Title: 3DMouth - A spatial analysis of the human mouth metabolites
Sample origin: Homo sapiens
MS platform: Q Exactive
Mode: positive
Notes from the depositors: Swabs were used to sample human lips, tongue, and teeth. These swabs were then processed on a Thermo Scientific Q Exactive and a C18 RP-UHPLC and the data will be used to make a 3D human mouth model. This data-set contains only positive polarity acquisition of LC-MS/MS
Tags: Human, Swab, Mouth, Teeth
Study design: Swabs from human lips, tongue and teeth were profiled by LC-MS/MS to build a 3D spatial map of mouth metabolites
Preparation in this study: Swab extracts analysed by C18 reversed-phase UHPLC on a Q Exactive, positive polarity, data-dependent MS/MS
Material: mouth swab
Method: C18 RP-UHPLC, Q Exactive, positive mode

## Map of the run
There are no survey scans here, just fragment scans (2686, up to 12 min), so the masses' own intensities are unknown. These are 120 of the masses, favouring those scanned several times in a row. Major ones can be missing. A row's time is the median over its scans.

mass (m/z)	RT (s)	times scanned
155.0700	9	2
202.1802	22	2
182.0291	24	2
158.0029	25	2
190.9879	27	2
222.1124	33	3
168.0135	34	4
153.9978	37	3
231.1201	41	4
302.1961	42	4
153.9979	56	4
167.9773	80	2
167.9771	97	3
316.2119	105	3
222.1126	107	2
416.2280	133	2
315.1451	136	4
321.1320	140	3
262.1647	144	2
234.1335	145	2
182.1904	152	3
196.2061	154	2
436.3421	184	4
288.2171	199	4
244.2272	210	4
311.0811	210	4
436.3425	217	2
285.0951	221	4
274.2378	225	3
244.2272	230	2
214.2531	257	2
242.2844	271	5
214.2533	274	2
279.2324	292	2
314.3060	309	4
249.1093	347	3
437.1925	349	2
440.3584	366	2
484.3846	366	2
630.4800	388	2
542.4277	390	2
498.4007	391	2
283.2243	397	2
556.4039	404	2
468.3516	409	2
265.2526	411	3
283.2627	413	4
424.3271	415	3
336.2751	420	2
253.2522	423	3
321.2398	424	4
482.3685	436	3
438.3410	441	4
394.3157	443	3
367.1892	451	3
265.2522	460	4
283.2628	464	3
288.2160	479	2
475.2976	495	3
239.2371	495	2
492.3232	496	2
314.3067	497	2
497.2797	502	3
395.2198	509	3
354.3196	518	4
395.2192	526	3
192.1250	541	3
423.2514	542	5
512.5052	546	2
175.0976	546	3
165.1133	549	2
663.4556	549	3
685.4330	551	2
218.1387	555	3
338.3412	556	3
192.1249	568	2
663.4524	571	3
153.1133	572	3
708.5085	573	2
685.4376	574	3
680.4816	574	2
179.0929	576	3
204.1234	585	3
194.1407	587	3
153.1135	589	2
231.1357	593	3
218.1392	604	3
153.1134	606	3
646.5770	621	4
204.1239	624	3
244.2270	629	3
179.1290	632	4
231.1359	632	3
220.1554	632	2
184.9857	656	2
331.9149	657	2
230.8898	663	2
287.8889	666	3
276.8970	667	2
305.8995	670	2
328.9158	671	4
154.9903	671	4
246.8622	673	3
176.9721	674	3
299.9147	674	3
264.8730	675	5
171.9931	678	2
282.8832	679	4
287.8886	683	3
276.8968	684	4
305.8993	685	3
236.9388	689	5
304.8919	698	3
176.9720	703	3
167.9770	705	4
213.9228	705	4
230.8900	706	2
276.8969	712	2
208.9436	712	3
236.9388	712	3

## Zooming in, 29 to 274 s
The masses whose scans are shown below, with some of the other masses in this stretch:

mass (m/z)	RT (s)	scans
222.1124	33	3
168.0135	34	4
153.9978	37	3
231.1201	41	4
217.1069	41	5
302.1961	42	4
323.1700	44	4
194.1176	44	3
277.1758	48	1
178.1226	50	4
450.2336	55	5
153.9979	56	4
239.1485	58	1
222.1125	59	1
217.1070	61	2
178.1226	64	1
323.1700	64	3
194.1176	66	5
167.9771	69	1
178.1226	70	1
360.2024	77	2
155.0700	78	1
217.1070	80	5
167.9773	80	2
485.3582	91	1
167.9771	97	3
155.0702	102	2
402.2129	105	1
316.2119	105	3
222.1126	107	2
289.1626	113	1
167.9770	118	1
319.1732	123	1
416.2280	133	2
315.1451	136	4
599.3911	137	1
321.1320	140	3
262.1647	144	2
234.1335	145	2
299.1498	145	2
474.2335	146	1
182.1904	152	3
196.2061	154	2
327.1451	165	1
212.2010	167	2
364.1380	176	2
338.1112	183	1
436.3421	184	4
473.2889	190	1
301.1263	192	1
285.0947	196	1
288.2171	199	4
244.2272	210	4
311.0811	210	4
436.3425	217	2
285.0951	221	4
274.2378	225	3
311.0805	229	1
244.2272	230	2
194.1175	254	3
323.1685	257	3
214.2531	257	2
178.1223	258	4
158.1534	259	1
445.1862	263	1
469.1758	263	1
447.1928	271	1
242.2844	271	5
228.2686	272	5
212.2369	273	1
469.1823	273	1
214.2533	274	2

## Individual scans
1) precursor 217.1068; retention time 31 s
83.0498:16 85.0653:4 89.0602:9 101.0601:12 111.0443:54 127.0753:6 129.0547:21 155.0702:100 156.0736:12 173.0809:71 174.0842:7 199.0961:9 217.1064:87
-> Composition C10H17O5+; not identified further. (p = 0.99).
Peak formulas, by exact mass: 83.0498: C5H7O+ loss of C5H10O4; 85.0653: C5H9O+ loss of C5H8O4; 89.0602: C4H9O2+ loss of C6H8O3; 101.0601: C5H9O2+ loss of C5H8O3; 111.0443: C6H7O2+ loss of C4H10O3; 127.0753: C7H11O2+ loss of C3H6O3; 129.0547: C6H9O3+ loss of C4H8O2; 173.0809: C8H13O4+ loss of C2H4O; 199.0961: C10H15O4+ loss of H2O; 217.1064: C10H17O5+ precursor

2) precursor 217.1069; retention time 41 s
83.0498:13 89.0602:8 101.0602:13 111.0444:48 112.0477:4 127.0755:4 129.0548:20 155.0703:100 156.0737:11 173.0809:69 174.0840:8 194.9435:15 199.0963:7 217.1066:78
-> Composition C10H17O5+; not identified further. (p = 0.99).
Peak formulas, by exact mass: 83.0498: C5H7O+ loss of C5H10O4; 89.0602: C4H9O2+ loss of C6H8O3; 101.0602: C5H9O2+ loss of C5H8O3; 111.0444: C6H7O2+ loss of C4H10O3; 127.0755: C7H11O2+ loss of C3H6O3; 129.0548: C6H9O3+ loss of C4H8O2; 173.0809: C8H13O4+ loss of C2H4O; 199.0963: C10H15O4+ loss of H2O; 217.1066: C10H17O5+ precursor

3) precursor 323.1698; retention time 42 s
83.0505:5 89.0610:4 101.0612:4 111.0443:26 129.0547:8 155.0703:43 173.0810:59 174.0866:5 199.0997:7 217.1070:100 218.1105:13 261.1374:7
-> Composition C14H27O8+; not identified further. (p = 0.98).
Peak formulas, by exact mass: 83.0505: C5H7O+; 89.0610: C4H9O2+; 101.0612: C5H9O2+; 111.0443: C6H7O2+; 129.0547: C6H9O3+ loss of C8H18O5; 173.0810: C8H13O4+ loss of C6H14O4; 217.1070: C10H17O5+ loss of C4H10O3

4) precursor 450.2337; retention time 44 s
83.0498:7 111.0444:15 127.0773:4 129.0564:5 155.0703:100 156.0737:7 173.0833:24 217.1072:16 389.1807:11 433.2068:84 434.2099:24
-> Composition C20H36NO10+; not identified further. (p = 0.99).
Peak formulas, by exact mass: 83.0498: C5H7O+; 111.0444: C6H7O2+; 127.0773: C7H11O2+; 129.0564: C6H9O3+; 217.1072: C10H17O5+; 389.1807: C18H29O9+ loss of C2H7NO; 433.2068: C20H33O10+ loss of NH3

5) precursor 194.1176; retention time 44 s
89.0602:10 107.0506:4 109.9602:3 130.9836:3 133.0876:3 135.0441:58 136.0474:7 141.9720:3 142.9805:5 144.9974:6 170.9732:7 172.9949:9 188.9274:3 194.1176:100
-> Composition C11H16NO2+; not identified further. (p = 0.99).
Peak formulas, by exact mass: 107.0506: C7H7O+ loss of C4H9NO; 135.0441: C8H7O2+ loss of C3H9N; 194.1176: C11H16NO2+ precursor

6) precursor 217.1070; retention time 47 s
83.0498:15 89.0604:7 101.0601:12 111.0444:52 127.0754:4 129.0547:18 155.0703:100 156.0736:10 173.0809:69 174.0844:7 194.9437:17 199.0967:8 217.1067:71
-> Composition C10H17O5+; not identified further. (p = 0.99).
Peak formulas, by exact mass: 83.0498: C5H7O+ loss of C5H10O4; 89.0604: C4H9O2+ loss of C6H8O3; 101.0601: C5H9O2+ loss of C5H8O3; 111.0444: C6H7O2+ loss of C4H10O3; 127.0754: C7H11O2+ loss of C3H6O3; 129.0547: C6H9O3+ loss of C4H8O2; 173.0809: C8H13O4+ loss of C2H4O; 199.0967: C10H15O4+ loss of H2O; 217.1067: C10H17O5+ precursor

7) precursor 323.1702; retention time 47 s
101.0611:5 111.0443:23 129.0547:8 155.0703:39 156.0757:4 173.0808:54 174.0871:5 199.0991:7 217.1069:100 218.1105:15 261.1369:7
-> Composition C14H27O8+; not identified further. (p = 0.98).
Peak formulas, by exact mass: 101.0611: C5H9O2+; 111.0443: C6H7O2+; 129.0547: C6H9O3+ loss of C8H18O5; 173.0808: C8H13O4+ loss of C6H14O4; 217.1069: C10H17O5+ loss of C4H10O3; 261.1369: C12H21O6+ loss of C2H6O2

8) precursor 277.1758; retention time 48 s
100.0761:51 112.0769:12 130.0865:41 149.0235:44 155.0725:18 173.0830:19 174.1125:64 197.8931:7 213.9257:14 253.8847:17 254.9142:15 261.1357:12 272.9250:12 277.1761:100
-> Tentative composition C12H25N2O5+. This spectrum alone may not be enough to confirm it. (p = 0.54).
Peak formulas, by exact mass: 100.0761: C5H10NO+ loss of C7H15NO4; 112.0769: C6H10NO+ loss of C6H15NO4; 130.0865: C6H12NO2+ loss of C6H13NO3; 149.0235: C8H5O3+; 173.0830: C8H13O4+ loss of C4H12N2O; 174.1125: C8H16NO3+ loss of C4H9NO2; 277.1761: C12H25N2O5+ precursor

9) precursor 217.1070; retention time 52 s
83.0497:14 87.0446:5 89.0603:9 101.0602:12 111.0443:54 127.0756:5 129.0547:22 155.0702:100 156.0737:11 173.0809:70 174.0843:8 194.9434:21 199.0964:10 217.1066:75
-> Composition C10H17O5+; not identified further. (p = 0.99).
Peak formulas, by exact mass: 83.0497: C5H7O+ loss of C5H10O4; 87.0446: C4H7O2+ loss of C6H10O3; 89.0603: C4H9O2+ loss of C6H8O3; 101.0602: C5H9O2+ loss of C5H8O3; 111.0443: C6H7O2+ loss of C4H10O3; 127.0756: C7H11O2+ loss of C3H6O3; 129.0547: C6H9O3+ loss of C4H8O2; 173.0809: C8H13O4+ loss of C2H4O; 199.0964: C10H15O4+ loss of H2O; 217.1066: C10H17O5+ precursor

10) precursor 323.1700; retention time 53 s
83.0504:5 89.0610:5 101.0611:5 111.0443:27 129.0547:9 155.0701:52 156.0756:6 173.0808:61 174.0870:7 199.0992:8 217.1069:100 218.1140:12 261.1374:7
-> Composition C14H27O8+; not identified further. (p = 0.98).
Peak formulas, by exact mass: 83.0504: C5H7O+; 89.0610: C4H9O2+; 101.0611: C5H9O2+; 111.0443: C6H7O2+; 129.0547: C6H9O3+ loss of C8H18O5; 173.0808: C8H13O4+ loss of C6H14O4; 217.1069: C10H17O5+ loss of C4H10O3

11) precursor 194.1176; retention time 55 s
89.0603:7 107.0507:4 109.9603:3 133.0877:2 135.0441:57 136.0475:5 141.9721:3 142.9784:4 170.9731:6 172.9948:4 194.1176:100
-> Composition C11H16NO2+; not identified further. (p = 0.99).
Peak formulas, by exact mass: 107.0507: C7H7O+ loss of C4H9NO; 135.0441: C8H7O2+ loss of C3H9N; 194.1176: C11H16NO2+ precursor

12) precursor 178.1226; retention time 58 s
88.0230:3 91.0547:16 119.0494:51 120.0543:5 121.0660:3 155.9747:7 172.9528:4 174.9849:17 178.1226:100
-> Composition C11H16NO+; not identified further. (p = 1.00).
Peak formulas, by exact mass: 91.0547: C7H7+ loss of C4H9NO; 119.0494: C8H7O+ loss of C3H9N; 121.0660: C8H9O+ loss of C3H7N; 178.1226: C11H16NO+ precursor

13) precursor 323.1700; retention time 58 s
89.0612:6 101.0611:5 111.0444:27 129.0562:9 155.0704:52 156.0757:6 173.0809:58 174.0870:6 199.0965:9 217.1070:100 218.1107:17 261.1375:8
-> Composition C14H27O8+; not identified further. (p = 0.98).
Peak formulas, by exact mass: 89.0612: C4H9O2+; 101.0611: C5H9O2+; 111.0444: C6H7O2+; 129.0562: C6H9O3+ loss of C8H18O5; 173.0809: C8H13O4+ loss of C6H14O4; 217.1070: C10H17O5+ loss of C4H10O3

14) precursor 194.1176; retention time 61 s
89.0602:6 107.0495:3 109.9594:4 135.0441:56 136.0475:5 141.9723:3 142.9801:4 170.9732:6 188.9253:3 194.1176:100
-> Composition C11H16NO2+; not identified further. (p = 0.99).
Peak formulas, by exact mass: 107.0495: C7H7O+ loss of C4H9NO; 135.0441: C8H7O2+ loss of C3H9N; 194.1176: C11H16NO2+ precursor

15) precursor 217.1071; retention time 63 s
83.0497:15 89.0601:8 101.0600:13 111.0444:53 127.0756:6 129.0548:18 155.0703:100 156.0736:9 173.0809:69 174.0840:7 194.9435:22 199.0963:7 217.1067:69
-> Composition C10H17O5+; not identified further. (p = 0.99).
Peak formulas, by exact mass: 83.0497: C5H7O+ loss of C5H10O4; 89.0601: C4H9O2+ loss of C6H8O3; 101.0600: C5H9O2+ loss of C5H8O3; 111.0444: C6H7O2+ loss of C4H10O3; 127.0756: C7H11O2+ loss of C3H6O3; 129.0548: C6H9O3+ loss of C4H8O2; 173.0809: C8H13O4+ loss of C2H4O; 199.0963: C10H15O4+ loss of H2O; 217.1067: C10H17O5+ precursor

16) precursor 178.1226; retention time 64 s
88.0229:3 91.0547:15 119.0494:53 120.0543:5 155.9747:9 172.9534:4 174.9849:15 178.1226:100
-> Composition C11H16NO+; not identified further. (p = 1.00).
Peak formulas, by exact mass: 91.0547: C7H7+ loss of C4H9NO; 119.0494: C8H7O+ loss of C3H9N; 178.1226: C11H16NO+ precursor

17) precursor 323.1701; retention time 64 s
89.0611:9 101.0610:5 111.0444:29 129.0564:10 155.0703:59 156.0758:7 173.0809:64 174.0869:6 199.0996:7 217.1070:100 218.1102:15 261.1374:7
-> Composition C14H27O8+; not identified further. (p = 0.98).
Peak formulas, by exact mass: 89.0611: C4H9O2+; 101.0610: C5H9O2+; 111.0444: C6H7O2+; 129.0564: C6H9O3+ loss of C8H18O5; 173.0809: C8H13O4+ loss of C6H14O4; 217.1070: C10H17O5+ loss of C4H10O3

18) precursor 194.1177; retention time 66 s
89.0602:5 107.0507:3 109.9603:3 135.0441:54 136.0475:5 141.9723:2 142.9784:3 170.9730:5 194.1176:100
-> Composition C11H16NO2+; not identified further. (p = 0.99).
Peak formulas, by exact mass: 107.0507: C7H7O+ loss of C4H9NO; 135.0441: C8H7O2+ loss of C3H9N; 194.1176: C11H16NO2+ precursor

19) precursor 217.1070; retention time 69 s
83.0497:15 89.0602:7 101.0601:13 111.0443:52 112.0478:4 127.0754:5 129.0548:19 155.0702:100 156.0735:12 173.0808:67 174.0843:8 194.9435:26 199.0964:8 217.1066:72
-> Composition C10H17O5+; not identified further. (p = 0.99).
Peak formulas, by exact mass: 83.0497: C5H7O+ loss of C5H10O4; 89.0602: C4H9O2+ loss of C6H8O3; 101.0601: C5H9O2+ loss of C5H8O3; 111.0443: C6H7O2+ loss of C4H10O3; 127.0754: C7H11O2+ loss of C3H6O3; 129.0548: C6H9O3+ loss of C4H8O2; 173.0808: C8H13O4+ loss of C2H4O; 199.0964: C10H15O4+ loss of H2O; 217.1066: C10H17O5+ precursor

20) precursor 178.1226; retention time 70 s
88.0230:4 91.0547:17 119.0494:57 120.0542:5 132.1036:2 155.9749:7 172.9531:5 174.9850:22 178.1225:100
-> Composition C11H16NO+; not identified further. (p = 1.00).
Peak formulas, by exact mass: 91.0547: C7H7+ loss of C4H9NO; 119.0494: C8H7O+ loss of C3H9N; 178.1225: C11H16NO+ precursor

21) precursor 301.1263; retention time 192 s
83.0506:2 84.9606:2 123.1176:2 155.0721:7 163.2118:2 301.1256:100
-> Fragments with one fitting formula: 123.1176 C9H15+, 83.0506 C5H7O+. Ranked ion formulas (unconfirmed): C12H22NaO7+, score 0.12.

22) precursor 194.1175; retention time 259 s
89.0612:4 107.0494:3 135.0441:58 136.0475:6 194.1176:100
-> Composition C11H16NO2+; not identified further. (p = 0.99).
Peak formulas, by exact mass: 107.0494: C7H7O+ loss of C4H9NO; 135.0441: C8H7O2+ loss of C3H9N; 194.1176: C11H16NO2+ precursor

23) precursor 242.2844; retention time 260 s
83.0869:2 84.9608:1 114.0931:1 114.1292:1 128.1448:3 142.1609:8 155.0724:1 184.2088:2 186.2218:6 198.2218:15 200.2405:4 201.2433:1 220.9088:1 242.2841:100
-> Composition C16H36N+; not identified further. (p = 0.90).
Peak formulas, by exact mass: 83.0869: C6H11+; 114.1292: C7H16N+ loss of C9H20; 128.1448: C8H18N+ loss of C8H18; 142.1609: C9H20N+ loss of C7H16; 186.2218: C12H28N+ loss of C4H8; 198.2218: C13H28N+ loss of C3H8; 242.2841: C16H36N+ precursor

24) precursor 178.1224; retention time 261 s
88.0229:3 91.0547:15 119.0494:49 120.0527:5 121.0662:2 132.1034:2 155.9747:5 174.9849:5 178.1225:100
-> Composition C11H16NO+; not identified further. (p = 1.00).
Peak formulas, by exact mass: 91.0547: C7H7+ loss of C4H9NO; 119.0494: C8H7O+ loss of C3H9N; 121.0662: C8H9O+ loss of C3H7N; 178.1225: C11H16NO+ precursor

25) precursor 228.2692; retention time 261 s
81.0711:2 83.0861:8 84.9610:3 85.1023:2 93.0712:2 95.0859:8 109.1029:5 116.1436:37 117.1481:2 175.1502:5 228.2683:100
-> Composition C15H34N+; not identified further. (p = 1.00).
Peak formulas, by exact mass: 83.0861: C6H11+; 85.1023: C6H13+ loss of C9H21N; 116.1436: C7H18N+ loss of C8H16; 228.2683: C15H34N+ precursor

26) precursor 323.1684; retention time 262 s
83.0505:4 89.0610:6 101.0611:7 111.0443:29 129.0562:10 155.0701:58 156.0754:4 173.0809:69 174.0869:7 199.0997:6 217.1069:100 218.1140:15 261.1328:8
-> Composition C14H27O8+; not identified further. (p = 0.98).
Peak formulas, by exact mass: 83.0505: C5H7O+; 89.0610: C4H9O2+; 101.0611: C5H9O2+; 111.0443: C6H7O2+; 129.0562: C6H9O3+ loss of C8H18O5; 173.0809: C8H13O4+ loss of C6H14O4; 217.1069: C10H17O5+ loss of C4H10O3; 261.1328: C12H21O6+ loss of C2H6O2

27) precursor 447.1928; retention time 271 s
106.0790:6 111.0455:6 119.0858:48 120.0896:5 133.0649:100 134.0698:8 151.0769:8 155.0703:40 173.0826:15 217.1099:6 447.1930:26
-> Fragments with one fitting formula: 111.0455 C6H7O2+. Ranked ion formulas (unconfirmed): C26H27N2O5+, score 0.30.

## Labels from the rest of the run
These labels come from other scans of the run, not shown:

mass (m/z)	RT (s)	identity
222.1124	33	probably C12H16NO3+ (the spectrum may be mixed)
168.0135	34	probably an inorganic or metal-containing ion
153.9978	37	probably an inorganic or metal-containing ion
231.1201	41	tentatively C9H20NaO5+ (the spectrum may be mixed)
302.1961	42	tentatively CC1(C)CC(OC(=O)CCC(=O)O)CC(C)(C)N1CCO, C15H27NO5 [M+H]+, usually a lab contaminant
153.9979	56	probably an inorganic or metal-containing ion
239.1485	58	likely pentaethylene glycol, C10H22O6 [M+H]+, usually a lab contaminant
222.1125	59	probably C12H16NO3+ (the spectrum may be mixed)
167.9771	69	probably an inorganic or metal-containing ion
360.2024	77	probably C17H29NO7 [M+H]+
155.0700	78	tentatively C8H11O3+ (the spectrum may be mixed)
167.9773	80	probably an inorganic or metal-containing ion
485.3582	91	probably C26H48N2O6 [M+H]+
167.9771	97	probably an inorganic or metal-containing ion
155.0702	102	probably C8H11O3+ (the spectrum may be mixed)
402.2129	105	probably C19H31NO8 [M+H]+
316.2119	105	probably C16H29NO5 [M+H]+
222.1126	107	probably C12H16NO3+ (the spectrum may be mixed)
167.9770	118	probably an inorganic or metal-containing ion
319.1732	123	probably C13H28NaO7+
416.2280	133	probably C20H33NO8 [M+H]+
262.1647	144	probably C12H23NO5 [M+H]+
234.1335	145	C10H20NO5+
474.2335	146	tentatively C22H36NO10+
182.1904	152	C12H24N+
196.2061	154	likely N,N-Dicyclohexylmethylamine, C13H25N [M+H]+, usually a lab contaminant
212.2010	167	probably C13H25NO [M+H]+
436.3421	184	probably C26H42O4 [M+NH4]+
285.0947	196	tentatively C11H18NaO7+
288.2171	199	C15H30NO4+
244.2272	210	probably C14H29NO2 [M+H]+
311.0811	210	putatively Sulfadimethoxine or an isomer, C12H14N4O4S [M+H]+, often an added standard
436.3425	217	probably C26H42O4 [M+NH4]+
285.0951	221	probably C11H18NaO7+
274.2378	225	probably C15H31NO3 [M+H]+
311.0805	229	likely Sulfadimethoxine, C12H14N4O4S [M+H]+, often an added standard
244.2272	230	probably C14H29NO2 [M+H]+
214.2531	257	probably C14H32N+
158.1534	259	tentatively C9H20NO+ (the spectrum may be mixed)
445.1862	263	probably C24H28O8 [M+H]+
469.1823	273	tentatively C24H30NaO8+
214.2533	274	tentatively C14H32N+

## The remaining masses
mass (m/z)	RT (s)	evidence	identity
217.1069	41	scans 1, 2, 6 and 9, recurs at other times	C10H17O5+ (perhaps background, or a peak's tail)
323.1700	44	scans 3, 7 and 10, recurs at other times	C14H27O8+ (perhaps background, or a peak's tail)
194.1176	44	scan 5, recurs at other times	C11H16NO2+ (perhaps background, or a peak's tail)
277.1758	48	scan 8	tentatively C12H25N2O5+
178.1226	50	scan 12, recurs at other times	C11H16NO+ (perhaps background, or a peak's tail)
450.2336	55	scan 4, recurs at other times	C20H36NO10+ (perhaps background, or a peak's tail)
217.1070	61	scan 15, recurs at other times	C10H17O5+ (perhaps background, or a peak's tail)
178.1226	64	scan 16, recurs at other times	C11H16NO+ (perhaps background, or a peak's tail)
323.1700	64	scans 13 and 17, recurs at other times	C14H27O8+ (perhaps background, or a peak's tail)
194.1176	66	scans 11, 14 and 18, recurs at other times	C11H16NO2+ (perhaps background, or a peak's tail)
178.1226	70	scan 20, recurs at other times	C11H16NO+ (perhaps background, or a peak's tail)
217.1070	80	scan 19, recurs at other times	C10H17O5+ (perhaps background, or a peak's tail)
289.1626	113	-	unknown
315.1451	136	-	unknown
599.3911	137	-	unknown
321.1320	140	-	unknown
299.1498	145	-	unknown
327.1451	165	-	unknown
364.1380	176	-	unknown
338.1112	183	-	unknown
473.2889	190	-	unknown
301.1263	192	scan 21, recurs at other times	unknown (perhaps background, or a peak's tail)
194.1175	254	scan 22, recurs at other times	C11H16NO2+ (perhaps background, or a peak's tail)
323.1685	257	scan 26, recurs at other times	C14H27O8+ (perhaps background, or a peak's tail)
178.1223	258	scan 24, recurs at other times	C11H16NO+ (perhaps background, or a peak's tail)
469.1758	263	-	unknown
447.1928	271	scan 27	unknown
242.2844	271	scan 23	C16H36N+
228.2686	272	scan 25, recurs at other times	C15H34N+ (perhaps background, or a peak's tail)
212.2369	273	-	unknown